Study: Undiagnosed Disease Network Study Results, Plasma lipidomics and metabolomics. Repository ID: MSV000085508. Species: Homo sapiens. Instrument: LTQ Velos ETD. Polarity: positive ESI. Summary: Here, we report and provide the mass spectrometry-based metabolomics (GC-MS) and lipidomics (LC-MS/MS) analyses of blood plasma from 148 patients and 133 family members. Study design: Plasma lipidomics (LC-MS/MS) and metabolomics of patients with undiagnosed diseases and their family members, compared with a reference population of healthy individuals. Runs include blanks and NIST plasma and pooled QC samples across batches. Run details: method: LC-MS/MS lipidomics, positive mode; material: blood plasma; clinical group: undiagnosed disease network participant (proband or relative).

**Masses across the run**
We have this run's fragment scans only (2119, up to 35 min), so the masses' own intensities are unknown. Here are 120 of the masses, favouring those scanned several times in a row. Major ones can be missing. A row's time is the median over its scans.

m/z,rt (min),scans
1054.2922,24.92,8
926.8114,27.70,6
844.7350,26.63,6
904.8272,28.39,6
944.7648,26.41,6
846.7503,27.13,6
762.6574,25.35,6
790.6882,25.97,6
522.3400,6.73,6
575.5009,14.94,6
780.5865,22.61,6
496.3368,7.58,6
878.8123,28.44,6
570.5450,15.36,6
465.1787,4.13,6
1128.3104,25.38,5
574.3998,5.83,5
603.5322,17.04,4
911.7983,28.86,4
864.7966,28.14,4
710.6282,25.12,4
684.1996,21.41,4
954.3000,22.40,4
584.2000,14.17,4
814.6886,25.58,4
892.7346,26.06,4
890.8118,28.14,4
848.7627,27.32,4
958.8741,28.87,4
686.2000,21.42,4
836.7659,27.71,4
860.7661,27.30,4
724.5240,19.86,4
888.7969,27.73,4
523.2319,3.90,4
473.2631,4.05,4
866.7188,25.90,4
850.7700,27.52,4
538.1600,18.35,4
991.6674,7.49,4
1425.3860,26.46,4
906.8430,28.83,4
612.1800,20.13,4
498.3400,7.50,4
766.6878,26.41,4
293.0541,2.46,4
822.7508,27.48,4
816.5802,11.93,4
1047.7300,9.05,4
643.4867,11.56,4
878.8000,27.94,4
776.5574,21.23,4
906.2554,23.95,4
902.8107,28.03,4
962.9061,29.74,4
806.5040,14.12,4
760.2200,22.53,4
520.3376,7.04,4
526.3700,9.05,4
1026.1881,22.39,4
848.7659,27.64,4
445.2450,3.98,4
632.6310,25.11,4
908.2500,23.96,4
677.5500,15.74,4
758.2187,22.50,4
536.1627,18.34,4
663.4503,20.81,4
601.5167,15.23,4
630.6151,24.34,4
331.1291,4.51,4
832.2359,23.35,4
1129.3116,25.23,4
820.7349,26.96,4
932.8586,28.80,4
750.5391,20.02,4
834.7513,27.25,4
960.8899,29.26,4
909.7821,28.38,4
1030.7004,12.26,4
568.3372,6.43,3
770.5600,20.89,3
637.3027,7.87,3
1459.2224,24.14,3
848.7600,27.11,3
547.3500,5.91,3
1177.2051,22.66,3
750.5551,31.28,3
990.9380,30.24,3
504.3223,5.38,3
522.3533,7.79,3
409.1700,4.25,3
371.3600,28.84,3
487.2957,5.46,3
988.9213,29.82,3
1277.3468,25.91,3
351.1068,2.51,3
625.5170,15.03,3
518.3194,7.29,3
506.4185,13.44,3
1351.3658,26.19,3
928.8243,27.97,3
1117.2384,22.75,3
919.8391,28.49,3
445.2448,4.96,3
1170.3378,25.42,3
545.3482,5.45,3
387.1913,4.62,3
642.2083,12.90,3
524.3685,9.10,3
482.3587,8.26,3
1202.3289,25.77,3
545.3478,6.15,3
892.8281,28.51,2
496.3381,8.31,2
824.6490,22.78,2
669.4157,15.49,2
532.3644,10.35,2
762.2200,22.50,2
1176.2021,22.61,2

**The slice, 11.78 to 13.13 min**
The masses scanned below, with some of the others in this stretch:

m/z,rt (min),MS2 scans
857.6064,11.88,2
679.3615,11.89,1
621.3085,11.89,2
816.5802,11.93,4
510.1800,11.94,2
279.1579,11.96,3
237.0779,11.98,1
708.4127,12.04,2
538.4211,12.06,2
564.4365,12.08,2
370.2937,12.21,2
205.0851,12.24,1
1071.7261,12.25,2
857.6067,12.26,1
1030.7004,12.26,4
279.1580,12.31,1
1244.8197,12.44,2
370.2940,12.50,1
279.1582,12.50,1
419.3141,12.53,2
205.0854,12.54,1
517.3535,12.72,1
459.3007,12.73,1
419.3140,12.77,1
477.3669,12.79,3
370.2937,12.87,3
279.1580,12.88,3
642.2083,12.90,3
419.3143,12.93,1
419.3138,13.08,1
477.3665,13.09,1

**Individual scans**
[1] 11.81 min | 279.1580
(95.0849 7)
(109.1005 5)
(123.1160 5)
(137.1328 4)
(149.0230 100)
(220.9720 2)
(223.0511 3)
[M+H]+ of C16H22O4; a weak lead is Dibutyl phthalate, CCCCOC(=O)c1ccccc1C(=O)OCCCC or something close to it. (p = 0.52) Class: Benzene and substituted derivatives.

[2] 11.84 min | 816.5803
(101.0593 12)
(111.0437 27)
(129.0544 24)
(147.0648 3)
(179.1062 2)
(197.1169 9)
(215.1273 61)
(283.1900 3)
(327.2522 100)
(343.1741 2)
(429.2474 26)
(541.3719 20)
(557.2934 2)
Low-mass fragments fit 129.0544 C6H9O3+, 111.0437 C6H7O2+.

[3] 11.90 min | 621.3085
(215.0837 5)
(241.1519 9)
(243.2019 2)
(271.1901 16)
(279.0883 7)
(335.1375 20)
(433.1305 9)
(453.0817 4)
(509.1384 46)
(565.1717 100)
The ion is C33H51O7P2+. A better scan would help confirm this. Some main peaks are unassigned, so the spectrum may be mixed.

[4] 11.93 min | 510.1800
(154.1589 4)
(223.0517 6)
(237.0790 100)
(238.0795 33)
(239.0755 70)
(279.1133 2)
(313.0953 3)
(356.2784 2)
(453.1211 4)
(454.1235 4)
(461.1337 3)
Ranked ion formulas (unconfirmed): C28H27F3N3OS+ 0.51. Top candidate: [M+H]+ of C28H26F3N3OS.

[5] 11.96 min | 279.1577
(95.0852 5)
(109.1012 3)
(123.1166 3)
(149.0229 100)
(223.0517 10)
[M+H]+ of C16H22O4; a weak lead is Dibutyl phthalate, CCCCOC(=O)c1ccccc1C(=O)OCCCC or something close to it. (p = 0.51) Class: Benzene and substituted derivatives.

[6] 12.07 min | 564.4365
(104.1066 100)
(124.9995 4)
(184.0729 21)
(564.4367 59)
C30H63NO6P+; most likely C30H62NO6P as [M+H]+. No structure assigned. (p = 0.94) Class: Glycerophospholipids.

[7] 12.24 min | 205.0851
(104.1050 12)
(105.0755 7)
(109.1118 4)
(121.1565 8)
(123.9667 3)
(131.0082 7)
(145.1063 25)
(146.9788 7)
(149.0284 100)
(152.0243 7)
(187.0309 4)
Ion formula probably C12H13O3+. A better scan would help confirm this. Some main peaks are unassigned, so the spectrum may be mixed.

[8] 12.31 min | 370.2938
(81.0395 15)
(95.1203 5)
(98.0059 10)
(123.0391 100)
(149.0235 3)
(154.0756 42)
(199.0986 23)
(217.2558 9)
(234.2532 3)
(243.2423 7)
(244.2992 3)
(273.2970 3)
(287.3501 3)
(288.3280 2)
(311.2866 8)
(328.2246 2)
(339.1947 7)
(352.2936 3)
Ion formula probably C21H40NO4+. Some main peaks are unassigned, so the spectrum may be mixed.

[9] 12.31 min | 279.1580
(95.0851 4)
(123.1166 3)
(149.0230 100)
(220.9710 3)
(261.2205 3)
[M+H]+ of C16H22O4; a weak lead is Dibutyl phthalate, CCCCOC(=O)c1ccccc1C(=O)OCCCC or something close to it. (p = 0.52) Class: Benzene and substituted derivatives.

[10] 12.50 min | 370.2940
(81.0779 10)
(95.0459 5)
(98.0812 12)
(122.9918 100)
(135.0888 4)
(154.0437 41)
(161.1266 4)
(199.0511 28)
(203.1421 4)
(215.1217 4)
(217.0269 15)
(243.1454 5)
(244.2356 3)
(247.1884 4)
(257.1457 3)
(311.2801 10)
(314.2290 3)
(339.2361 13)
Ion formula probably C21H40NO4+. A better scan would help confirm this. Some main peaks are unassigned, so the spectrum may be mixed.

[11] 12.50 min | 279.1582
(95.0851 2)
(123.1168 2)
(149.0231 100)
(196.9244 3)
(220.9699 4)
C16H23O4+; most likely C16H22O4 as [M+H]+. No structure assigned. (p = 0.96) Class: Benzene and substituted derivatives.

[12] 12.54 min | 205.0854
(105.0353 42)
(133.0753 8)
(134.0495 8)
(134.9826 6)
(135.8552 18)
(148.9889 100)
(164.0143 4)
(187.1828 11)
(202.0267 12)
Ion formula probably C12H13O3+. A better scan would help confirm this. Some main peaks are unassigned, so the spectrum may be mixed.

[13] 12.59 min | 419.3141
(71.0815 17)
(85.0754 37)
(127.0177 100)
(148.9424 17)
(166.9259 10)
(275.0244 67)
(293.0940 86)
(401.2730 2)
Ion formula probably C26H43O4+. A better scan would help confirm this. Some main peaks are unassigned, so the spectrum may be mixed.

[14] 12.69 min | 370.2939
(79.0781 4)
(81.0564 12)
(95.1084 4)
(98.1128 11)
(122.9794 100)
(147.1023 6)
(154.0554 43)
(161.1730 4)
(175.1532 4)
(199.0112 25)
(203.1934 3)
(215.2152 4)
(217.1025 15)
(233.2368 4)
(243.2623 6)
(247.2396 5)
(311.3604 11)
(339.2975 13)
Ion formula probably C21H40NO4+. A better scan would help confirm this. Some main peaks are unassigned, so the spectrum may be mixed.

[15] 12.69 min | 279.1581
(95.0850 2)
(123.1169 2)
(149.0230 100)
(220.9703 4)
[M+H]+ of C16H22O4; a weak lead is Dibutyl phthalate, CCCCOC(=O)c1ccccc1C(=O)OCCCC or something close to it. (p = 0.52) Class: Benzene and substituted derivatives.

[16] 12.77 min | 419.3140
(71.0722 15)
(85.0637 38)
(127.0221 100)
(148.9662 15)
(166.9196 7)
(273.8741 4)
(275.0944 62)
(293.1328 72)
The ion is C26H43O4+. A better scan would help confirm this. Some main peaks are unassigned, so the spectrum may be mixed.

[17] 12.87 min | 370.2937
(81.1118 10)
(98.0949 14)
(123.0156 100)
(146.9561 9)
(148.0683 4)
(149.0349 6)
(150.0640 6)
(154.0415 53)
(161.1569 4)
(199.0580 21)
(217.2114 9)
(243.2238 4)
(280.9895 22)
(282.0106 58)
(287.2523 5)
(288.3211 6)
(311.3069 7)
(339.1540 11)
The ion is C21H40NO4+. A better scan would help confirm this. Some main peaks are unassigned, so the spectrum may be mixed.

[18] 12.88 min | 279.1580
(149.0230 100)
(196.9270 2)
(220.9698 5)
C16H23O4+; most likely C16H22O4 as [M+H]+. No structure assigned. (p = 0.77). Class: Benzene and substituted derivatives.
Candidates for C16H22O4 [M+H]+, with the chance of each: 27% Diisobutyl phthalate, CC(C)COC(=O)c1ccccc1C(=O)OCC(C)C; 9% Dibutyl phthalate, CCCCOC(=O)c1ccccc1C(=O)OCCCC; 7% Octyl hydrogen phthalate, CCCCCCCCOC(=O)c1ccccc1C(=O)O; 57% other

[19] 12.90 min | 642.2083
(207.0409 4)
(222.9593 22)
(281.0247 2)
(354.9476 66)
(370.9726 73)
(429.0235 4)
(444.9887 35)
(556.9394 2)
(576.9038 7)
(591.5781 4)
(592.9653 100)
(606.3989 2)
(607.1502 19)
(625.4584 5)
Likely siloxane background ion. A better scan would help confirm this. (p = 0.93)

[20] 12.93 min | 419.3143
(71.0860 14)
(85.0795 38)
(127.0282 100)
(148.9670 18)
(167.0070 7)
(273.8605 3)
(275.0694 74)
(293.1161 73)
Ion formula probably C26H43O4+. A better scan would help confirm this. Some main peaks are unassigned, so the spectrum may be mixed.

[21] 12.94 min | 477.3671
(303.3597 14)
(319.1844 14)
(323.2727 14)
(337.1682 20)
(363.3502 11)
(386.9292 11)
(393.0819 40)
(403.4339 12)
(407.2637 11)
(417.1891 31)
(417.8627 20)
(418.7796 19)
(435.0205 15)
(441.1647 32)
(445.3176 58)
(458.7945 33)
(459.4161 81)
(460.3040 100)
Ion formula probably C28H49N2O4+. A better scan would help confirm this. Some main peaks are unassigned, so the spectrum may be mixed.

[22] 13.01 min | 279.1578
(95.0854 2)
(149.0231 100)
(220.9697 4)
C16H23O4+; most likely C16H22O4 as [M+H]+. No structure assigned. (p = 0.96) Class: Benzene and substituted derivatives.

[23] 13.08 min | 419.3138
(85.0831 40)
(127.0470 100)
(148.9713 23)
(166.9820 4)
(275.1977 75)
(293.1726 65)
The ion is C26H43O4+. A better scan would help confirm this. Some main peaks are unassigned, so the spectrum may be mixed.

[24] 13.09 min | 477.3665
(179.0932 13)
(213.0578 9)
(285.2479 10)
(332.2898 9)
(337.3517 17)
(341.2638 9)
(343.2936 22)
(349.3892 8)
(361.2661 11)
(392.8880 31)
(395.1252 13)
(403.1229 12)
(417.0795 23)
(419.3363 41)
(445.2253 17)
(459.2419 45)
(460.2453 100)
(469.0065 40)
Ion formula probably C28H49N2O4+. A better scan would help confirm this. Some main peaks are unassigned, so the spectrum may be mixed.

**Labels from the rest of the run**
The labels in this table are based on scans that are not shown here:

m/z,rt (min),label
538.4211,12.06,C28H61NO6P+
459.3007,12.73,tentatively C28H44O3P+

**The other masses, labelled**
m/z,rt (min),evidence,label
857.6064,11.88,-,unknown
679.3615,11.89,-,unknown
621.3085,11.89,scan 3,probably C33H51O7P2+ (the spectrum may be mixed)
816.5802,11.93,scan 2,unknown
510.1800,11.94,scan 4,unknown
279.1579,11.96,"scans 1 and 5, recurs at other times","tentatively Dibutyl phthalate or an isomer, C16H22O4 [M+H]+, usually a lab contaminant (perhaps background, or a peak's tail)"
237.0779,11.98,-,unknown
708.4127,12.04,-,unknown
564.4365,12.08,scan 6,probably C30H62NO6P [M+H]+
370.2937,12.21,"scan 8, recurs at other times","tentatively C21H40NO4+ (the spectrum may be mixed) (perhaps background, or a peak's tail)"
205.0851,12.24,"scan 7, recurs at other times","tentatively C12H13O3+ (the spectrum may be mixed) (perhaps background, or a peak's tail)"
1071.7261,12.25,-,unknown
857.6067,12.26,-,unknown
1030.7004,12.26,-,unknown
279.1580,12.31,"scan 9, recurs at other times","tentatively Dibutyl phthalate or an isomer, C16H22O4 [M+H]+, usually a lab contaminant (perhaps background, or a peak's tail)"
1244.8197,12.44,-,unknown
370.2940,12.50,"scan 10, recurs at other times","tentatively C21H40NO4+ (the spectrum may be mixed) (perhaps background, or a peak's tail)"
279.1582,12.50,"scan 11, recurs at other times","probably C16H22O4 [M+H]+ (perhaps background, or a peak's tail)"
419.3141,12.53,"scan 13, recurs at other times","tentatively C26H43O4+ (the spectrum may be mixed) (perhaps background, or a peak's tail)"
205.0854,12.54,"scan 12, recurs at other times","tentatively C12H13O3+ (the spectrum may be mixed) (perhaps background, or a peak's tail)"
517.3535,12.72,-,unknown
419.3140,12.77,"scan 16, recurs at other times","probably C26H43O4+ (the spectrum may be mixed) (perhaps background, or a peak's tail)"
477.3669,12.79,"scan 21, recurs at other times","tentatively C28H49N2O4+ (the spectrum may be mixed) (perhaps background, or a peak's tail)"
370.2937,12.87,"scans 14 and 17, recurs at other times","tentatively C21H40NO4+ (the spectrum may be mixed) (perhaps background, or a peak's tail)"
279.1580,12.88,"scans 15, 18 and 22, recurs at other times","tentatively Dibutyl phthalate or an isomer, C16H22O4 [M+H]+, usually a lab contaminant (perhaps background, or a peak's tail)"
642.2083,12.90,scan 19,probably a siloxane background ion
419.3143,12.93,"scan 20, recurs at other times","tentatively C26H43O4+ (the spectrum may be mixed) (perhaps background, or a peak's tail)"
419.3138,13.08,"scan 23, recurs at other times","probably C26H43O4+ (the spectrum may be mixed) (perhaps background, or a peak's tail)"
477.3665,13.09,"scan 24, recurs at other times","tentatively C28H49N2O4+ (the spectrum may be mixed) (perhaps background, or a peak's tail)"